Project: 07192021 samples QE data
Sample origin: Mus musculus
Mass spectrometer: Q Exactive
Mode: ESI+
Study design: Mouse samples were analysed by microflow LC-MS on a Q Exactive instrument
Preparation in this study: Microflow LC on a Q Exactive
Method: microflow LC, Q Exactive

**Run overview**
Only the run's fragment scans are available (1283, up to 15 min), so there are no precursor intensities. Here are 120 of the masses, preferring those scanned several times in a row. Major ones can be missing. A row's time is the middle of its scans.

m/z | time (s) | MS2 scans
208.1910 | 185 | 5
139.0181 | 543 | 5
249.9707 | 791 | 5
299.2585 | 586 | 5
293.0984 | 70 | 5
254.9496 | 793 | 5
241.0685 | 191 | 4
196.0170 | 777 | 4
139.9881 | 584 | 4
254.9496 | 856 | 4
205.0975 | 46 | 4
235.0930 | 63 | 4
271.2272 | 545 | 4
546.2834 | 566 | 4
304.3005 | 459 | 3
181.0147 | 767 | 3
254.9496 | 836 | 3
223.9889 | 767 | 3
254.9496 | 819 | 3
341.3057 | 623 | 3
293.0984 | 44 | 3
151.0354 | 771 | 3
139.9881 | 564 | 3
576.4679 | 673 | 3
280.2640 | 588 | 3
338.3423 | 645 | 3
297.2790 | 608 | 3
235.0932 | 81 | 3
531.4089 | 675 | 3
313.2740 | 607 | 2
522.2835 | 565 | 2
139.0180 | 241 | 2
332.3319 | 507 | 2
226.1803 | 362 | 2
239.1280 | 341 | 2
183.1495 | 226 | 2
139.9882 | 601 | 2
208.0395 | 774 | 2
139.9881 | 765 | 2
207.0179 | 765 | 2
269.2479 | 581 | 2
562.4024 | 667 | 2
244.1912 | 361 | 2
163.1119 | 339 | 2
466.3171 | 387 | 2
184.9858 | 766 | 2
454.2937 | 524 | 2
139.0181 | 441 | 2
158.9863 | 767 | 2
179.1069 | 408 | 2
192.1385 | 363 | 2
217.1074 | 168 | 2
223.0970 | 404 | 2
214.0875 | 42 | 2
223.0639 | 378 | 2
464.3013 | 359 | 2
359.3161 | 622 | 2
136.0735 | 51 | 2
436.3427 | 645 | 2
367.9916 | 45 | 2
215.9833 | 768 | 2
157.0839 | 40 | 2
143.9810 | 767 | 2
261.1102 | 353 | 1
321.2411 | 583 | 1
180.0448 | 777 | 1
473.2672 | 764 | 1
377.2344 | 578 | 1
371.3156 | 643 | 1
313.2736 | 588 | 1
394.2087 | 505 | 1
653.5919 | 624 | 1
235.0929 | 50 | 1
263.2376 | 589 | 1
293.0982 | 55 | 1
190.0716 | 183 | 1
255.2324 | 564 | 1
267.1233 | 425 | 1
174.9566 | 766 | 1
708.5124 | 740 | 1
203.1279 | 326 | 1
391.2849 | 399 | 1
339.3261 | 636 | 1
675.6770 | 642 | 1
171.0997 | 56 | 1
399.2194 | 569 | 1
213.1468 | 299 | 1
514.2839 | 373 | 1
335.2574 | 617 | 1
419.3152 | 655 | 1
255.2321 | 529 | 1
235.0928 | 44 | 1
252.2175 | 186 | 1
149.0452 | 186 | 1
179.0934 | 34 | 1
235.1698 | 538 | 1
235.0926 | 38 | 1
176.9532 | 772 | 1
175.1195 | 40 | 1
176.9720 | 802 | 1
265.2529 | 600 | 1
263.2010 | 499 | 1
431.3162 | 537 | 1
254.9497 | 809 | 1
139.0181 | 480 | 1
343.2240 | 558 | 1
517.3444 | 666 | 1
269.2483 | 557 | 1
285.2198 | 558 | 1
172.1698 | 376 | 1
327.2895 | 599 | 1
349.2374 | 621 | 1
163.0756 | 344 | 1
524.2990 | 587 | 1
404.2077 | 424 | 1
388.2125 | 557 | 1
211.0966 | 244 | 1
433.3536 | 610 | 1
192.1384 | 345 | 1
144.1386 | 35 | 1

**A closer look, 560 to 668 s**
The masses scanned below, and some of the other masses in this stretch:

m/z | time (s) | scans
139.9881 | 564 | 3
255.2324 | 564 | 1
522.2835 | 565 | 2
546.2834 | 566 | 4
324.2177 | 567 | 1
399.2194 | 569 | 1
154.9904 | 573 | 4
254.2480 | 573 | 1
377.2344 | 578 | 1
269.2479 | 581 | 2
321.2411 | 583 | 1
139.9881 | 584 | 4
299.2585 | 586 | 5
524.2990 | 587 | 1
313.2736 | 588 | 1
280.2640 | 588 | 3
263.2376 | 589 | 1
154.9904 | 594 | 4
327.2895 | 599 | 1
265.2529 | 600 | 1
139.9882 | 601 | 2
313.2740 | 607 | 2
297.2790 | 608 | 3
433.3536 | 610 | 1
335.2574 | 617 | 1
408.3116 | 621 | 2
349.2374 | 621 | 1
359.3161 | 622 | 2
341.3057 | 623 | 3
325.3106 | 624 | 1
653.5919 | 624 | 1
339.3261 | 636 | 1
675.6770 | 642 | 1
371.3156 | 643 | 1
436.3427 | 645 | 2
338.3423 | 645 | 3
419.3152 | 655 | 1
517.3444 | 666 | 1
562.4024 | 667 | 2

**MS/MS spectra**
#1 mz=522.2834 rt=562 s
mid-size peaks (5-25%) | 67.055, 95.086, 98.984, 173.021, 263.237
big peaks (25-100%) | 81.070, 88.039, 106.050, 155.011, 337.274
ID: Tentatively the lipid LPS 18:2 (C24H44NO9P, [M+H]+). Estimated probability 0.66.
Fragment ions:
- m/z 67.055 C5H7+
- m/z 81.070 C6H9+
- m/z 88.039 C3H6NO2+
- m/z 95.086 C7H11+
- m/z 98.984 H4O4P+
- m/z 106.050 C3H8NO3+
- m/z 155.011 C3H8O5P+
- m/z 173.021 C3H10O6P+
- m/z 263.237 C18H31O+
- m/z 337.274 C21H37O3+

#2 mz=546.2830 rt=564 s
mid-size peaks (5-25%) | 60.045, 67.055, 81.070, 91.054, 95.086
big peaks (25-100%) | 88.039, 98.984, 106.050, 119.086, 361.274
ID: Tentatively the lipid LPS 20:4 (C26H44NO9P, [M+H]+). Estimated probability 0.59.
Fragment ions:
- m/z 60.045 C2H6NO+
- m/z 67.055 C5H7+
- m/z 81.070 C6H9+
- m/z 88.039 C3H6NO2+
- m/z 91.054 C7H7+
- m/z 95.086 C7H11+
- m/z 98.984 H4O4P+
- m/z 106.050 C3H8NO3+
- m/z 119.086 C9H11+
- m/z 361.274 C23H37O3+

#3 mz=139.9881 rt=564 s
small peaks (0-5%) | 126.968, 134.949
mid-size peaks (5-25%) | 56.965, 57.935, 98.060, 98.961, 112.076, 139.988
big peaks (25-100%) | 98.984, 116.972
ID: Likely inorganic or metal-containing ion. Estimated probability 0.80.

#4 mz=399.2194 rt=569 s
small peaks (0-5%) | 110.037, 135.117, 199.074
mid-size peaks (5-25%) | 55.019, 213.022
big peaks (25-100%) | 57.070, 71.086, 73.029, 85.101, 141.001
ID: Formula candidates: C21H35O5S+ 0.21.

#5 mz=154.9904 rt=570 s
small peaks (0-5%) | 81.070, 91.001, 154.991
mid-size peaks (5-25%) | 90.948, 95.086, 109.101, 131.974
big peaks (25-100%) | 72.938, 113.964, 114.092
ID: Reads as iron adduct ion (FeC4H7N2O+). Estimated probability 0.96.

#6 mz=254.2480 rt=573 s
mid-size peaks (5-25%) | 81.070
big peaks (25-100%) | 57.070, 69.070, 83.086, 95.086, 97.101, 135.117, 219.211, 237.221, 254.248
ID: Ion C16H32NO+, likely [M+H]+ of C16H31NO; structure open. Estimated probability 0.75.
Fragment ions:
- m/z 57.070 C4H9+
- m/z 69.070 C5H9+
- m/z 81.070 C6H9+
- m/z 83.086 C6H11+
- m/z 95.086 C7H11+
- m/z 97.101 C7H13+
- m/z 135.117 C10H15+
- m/z 219.211 C16H27+ (H2O + NH3 lost)
- m/z 237.221 C16H29O+ (NH3 lost)
- m/z 254.248 precursor

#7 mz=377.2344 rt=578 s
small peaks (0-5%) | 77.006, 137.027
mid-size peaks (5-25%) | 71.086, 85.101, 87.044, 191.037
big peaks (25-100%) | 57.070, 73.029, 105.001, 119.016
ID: Ion C19H37O5S+, likely [M+H]+ of C19H36O5S; structure open. Estimated probability 0.89.
Fragment ions:
- m/z 57.070 C4H9+
- m/z 71.086 C5H11+
- m/z 73.029 C3H5O2+
- m/z 77.006 C2H5OS+
- m/z 85.101 C6H13+
- m/z 87.044 C4H7O2+
- m/z 105.001 C3H5O2S+
- m/z 119.016 C4H7O2S+
- m/z 137.027 C4H9O3S+
- m/z 191.037 C7H11O4S+

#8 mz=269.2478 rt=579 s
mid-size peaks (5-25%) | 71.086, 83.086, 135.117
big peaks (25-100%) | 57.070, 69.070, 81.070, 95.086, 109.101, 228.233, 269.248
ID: The ion is C17H33O2+. Estimated probability 0.99.
Fragment ions:
- m/z 57.070 C4H9+
- m/z 69.070 C5H9+
- m/z 71.086 C5H11+
- m/z 81.070 C6H9+
- m/z 83.086 C6H11+
- m/z 95.086 C7H11+
- m/z 109.101 C8H13+
- m/z 135.117 C10H15+
- m/z 269.248 precursor

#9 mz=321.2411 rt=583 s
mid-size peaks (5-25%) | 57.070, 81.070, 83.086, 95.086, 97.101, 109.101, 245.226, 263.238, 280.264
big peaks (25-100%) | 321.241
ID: Ion C18H34NaO3+, likely [M+Na]+ of C18H34O3; structure open. Estimated probability 0.73. Likely class: Fatty Acyls. This ion alone may not settle the call.
Fragment ions:
- m/z 57.070 C4H9+
- m/z 81.070 C6H9+
- m/z 83.086 C6H11+
- m/z 95.086 C7H11+
- m/z 97.101 C7H13+
- m/z 109.101 C8H13+
- m/z 245.226 C18H29+
- m/z 263.238 C18H31O+
- m/z 321.241 precursor

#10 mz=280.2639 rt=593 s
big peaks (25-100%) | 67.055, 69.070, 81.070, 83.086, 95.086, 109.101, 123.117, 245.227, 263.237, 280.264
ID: Tentatively the lipid FA 18:2 amide (C18H33NO, [M+H]+). Estimated probability 0.66.
Fragment ions:
- m/z 67.055 C5H7+
- m/z 69.070 C5H9+
- m/z 81.070 C6H9+
- m/z 83.086 C6H11+
- m/z 95.086 C7H11+
- m/z 109.101 C8H13+
- m/z 123.117 C9H15+
- m/z 245.227 C18H29+ (H2O + NH3 lost)
- m/z 263.237 C18H31O+ (NH3 lost)
- m/z 280.264 precursor

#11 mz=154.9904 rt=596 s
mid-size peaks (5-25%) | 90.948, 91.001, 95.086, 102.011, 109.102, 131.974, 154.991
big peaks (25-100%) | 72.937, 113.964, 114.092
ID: Reads as iron adduct ion (FeC4H7N2O+). Estimated probability 0.96.

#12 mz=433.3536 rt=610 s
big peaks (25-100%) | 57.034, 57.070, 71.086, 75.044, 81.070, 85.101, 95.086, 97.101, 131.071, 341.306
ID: Tentatively 3-(2,3-Dihydroxypropoxy)-2-hydroxypropyl stearate, CCCCCCCCCCCCCCCCCC(=O)OCC(O)COCC(O)CO or a related isomer (C24H48O6, [M+H]+). Estimated probability 0.59.
Fragment ions:
- m/z 57.034 C3H5O+
- m/z 57.070 C4H9+
- m/z 71.086 C5H11+
- m/z 75.044 C3H7O2+
- m/z 81.070 C6H9+
- m/z 85.101 C6H13+
- m/z 95.086 C7H11+
- m/z 97.101 C7H13+
- m/z 131.071 C6H11O3+
- m/z 341.306 C21H41O3+ (C3H8O3 lost)

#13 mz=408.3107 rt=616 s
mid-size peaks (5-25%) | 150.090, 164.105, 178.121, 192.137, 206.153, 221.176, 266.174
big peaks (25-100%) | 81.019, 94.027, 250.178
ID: Tentative composition C24H42NO4+. This scan alone may not settle the call. Estimated probability 0.56.
Fragment ions:
- m/z 266.174 C15H24NO3+

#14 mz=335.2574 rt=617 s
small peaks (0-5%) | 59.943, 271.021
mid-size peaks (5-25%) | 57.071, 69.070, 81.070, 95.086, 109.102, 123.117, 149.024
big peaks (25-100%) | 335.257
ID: Tentative composition C19H36NaO3+. This ion alone may not settle the call. Estimated probability 0.72.
Fragment ions:
- m/z 57.071 C4H9+
- m/z 69.070 C5H9+
- m/z 81.070 C6H9+
- m/z 95.086 C7H11+
- m/z 109.102 C8H13+
- m/z 123.117 C9H15+
- m/z 335.257 precursor

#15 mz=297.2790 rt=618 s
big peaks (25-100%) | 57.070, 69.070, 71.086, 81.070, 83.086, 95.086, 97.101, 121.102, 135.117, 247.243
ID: Tentatively the lipid FA 18:1 methyl ester (C19H36O2, [M+H]+). Estimated probability 0.65.
Fragment ions:
- m/z 57.070 C4H9+
- m/z 69.070 C5H9+
- m/z 71.086 C5H11+
- m/z 81.070 C6H9+
- m/z 83.086 C6H11+
- m/z 95.086 C7H11+
- m/z 97.101 C7H13+
- m/z 121.102 C9H13+
- m/z 135.117 C10H15+
- m/z 247.243 C18H31+

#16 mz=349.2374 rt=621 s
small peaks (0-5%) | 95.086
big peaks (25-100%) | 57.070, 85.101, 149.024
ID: Tentatively 2-O-(8-methylnonyl) 1-O-propyl benzene-1,2-dicarboxylate, CCCOC(=O)c1ccccc1C(=O)OCCCCCCCC(C)C or a related isomer (C21H32O4, [M+H]+). Estimated probability 0.52.
Fragment ions:
- m/z 57.070 C4H9+
- m/z 85.101 C6H13+
- m/z 149.024 C8H5O3+

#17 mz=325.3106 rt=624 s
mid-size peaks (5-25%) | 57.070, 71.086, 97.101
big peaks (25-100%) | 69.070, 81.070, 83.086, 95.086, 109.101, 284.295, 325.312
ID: Tentative composition C21H41O2+. Estimated probability 0.88.
Fragment ions:
- m/z 57.070 C4H9+
- m/z 69.070 C5H9+
- m/z 71.086 C5H11+
- m/z 81.070 C6H9+
- m/z 83.086 C6H11+
- m/z 95.086 C7H11+
- m/z 97.101 C7H13+
- m/z 109.101 C8H13+
- m/z 325.312 precursor

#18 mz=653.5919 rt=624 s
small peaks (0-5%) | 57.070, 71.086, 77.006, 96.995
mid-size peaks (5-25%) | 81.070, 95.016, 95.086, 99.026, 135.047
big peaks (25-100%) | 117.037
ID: Formula candidates: C41H81O3S+ 0.11.

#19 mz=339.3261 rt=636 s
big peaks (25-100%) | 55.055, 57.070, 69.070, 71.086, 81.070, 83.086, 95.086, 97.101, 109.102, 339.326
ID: Ion C22H43O2+, likely [M+H-H2O]+ of C22H44O3; structure open. Estimated probability 0.81.
Fragment ions:
- m/z 55.055 C4H7+
- m/z 57.070 C4H9+
- m/z 69.070 C5H9+
- m/z 71.086 C5H11+
- m/z 81.070 C6H9+
- m/z 83.086 C6H11+
- m/z 95.086 C7H11+
- m/z 97.101 C7H13+
- m/z 109.102 C8H13+
- m/z 339.326 precursor

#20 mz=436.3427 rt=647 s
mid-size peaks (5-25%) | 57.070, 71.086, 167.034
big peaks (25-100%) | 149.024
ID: Ion C26H46NO4+, likely [M+NH4]+ of C26H42O4; structure open. Estimated probability 0.93. Likely class: Benzene and substituted derivatives.
Candidates for C26H42O4 [M+NH4]+, with the chance of each:
- 11% Dinonyl phthalate, CCCCCCCCCOC(=O)c1ccccc1C(=O)OCCCCCCCCC
- 5% Octyl decyl phthalate, CCCCCCCCCCOC(=O)c1ccccc1C(=O)OCCCCCCCC
- 4% 1-O-heptyl 2-O-undecyl benzene-1,2-dicarboxylate, CCCCCCCCCCCOC(=O)c1ccccc1C(=O)OCCCCCCC
- 3% bis(2-ethylheptyl) benzene-1,2-dicarboxylate, CCCCCC(CC)COC(=O)c1ccccc1C(=O)OCC(CC)CCCCC
- 77% not listed
Fragment ions:
- m/z 57.070 C4H9+
- m/z 71.086 C5H11+
- m/z 149.024 C8H5O3+
- m/z 167.034 C8H7O4+

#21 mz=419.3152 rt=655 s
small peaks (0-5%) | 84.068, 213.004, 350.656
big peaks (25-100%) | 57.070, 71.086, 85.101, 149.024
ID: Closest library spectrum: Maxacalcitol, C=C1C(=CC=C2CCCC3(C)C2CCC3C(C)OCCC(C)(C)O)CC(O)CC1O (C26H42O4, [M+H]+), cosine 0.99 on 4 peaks; too weak to name it. Formula candidates: C26H43O4+ 0.54. If right, neutral C26H42O4, [M+H]+. If C26H43O4+: peaks explained: 149.024 C8H5O3+, 85.101 C6H13+, 71.086 C5H11+, 57.070 C4H9+.

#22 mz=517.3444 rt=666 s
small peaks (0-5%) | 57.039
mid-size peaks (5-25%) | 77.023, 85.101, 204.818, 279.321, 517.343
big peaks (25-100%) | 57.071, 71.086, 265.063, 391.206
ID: Unassigned.

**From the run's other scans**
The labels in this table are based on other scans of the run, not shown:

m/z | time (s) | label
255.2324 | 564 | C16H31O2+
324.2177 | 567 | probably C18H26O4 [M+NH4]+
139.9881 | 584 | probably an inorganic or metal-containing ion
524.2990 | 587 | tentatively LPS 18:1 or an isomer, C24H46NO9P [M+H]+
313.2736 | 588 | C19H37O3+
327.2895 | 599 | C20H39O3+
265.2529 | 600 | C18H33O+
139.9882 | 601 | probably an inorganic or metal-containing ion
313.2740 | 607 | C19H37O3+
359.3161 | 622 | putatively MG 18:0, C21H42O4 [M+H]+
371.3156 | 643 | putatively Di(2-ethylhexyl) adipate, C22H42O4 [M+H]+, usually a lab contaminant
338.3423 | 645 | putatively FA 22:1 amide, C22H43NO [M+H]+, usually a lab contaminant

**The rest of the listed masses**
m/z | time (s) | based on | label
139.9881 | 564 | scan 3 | probably an inorganic or metal-containing ion
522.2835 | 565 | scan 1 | tentatively LPS 18:2, C24H44NO9P [M+H]+
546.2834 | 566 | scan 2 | tentatively LPS 20:4, C26H44NO9P [M+H]+
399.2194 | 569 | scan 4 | unassigned
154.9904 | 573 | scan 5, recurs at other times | probably an iron adduct ion (perhaps background, or a peak's tail)
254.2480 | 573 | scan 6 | probably C16H31NO [M+H]+
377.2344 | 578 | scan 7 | probably C19H36O5S [M+H]+
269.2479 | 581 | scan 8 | C17H33O2+
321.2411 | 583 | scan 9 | probably C18H34O3 [M+Na]+
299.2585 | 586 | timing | probably [M+H]+ of the molecule that gives 321.2411 (C18H34O3)
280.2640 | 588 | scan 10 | tentatively FA 18:2 amide, C18H33NO [M+H]+
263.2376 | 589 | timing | probably [M+H-NH3]+ of the molecule that gives 280.2640 (tentatively FA 18:2 amide)
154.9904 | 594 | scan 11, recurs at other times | probably an iron adduct ion (perhaps background, or a peak's tail)
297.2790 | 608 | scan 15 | tentatively FA 18:1 methyl ester, C19H36O2 [M+H]+
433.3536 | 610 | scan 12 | tentatively 3-(2,3-Dihydroxypropoxy)-2-hydroxypropyl stearate or an isomer, C24H48O6 [M+H]+, usually a lab contaminant
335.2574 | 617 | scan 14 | tentatively C19H36NaO3+
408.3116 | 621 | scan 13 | tentatively C24H42NO4+
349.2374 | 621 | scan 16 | tentatively 2-O-(8-methylnonyl) 1-O-propyl benzene-1,2-dicarboxylate or an isomer, C21H32O4 [M+H]+, usually a lab contaminant
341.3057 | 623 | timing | probably [M+H-H2O]+ of the molecule that gives 359.3161 (putatively MG 18:0)
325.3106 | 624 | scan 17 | tentatively C21H41O2+
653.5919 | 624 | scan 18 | unassigned
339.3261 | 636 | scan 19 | probably C22H44O3 [M+H-H2O]+
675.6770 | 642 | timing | probably [2M+H]+ of the molecule that gives 338.3423 (putatively FA 22:1 amide), usually a lab contaminant
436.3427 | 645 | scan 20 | probably C26H42O4 [M+NH4]+
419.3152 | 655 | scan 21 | unassigned
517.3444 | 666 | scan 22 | unassigned
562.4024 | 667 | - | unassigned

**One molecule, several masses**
- At 583 s, 2 masses probably come from one molecule, C18H34O3: 321.2411 [M+Na]+ and 299.2585 [M+H]+.
- At 588 s, 2 masses probably come from one molecule, tentatively FA 18:2 amide (C18H33NO): 280.2640 [M+H]+ and 263.2376 [M+H-NH3]+.
- At 622 s, 2 masses probably come from one molecule, putatively MG 18:0 (C21H42O4): 359.3161 [M+H]+ and 341.3057 [M+H-H2O]+.
- At 645 s, 2 masses probably come from one molecule, putatively FA 22:1 amide (C22H43NO), usually a lab contaminant: 338.3423 [M+H]+ and 675.6770 [2M+H]+.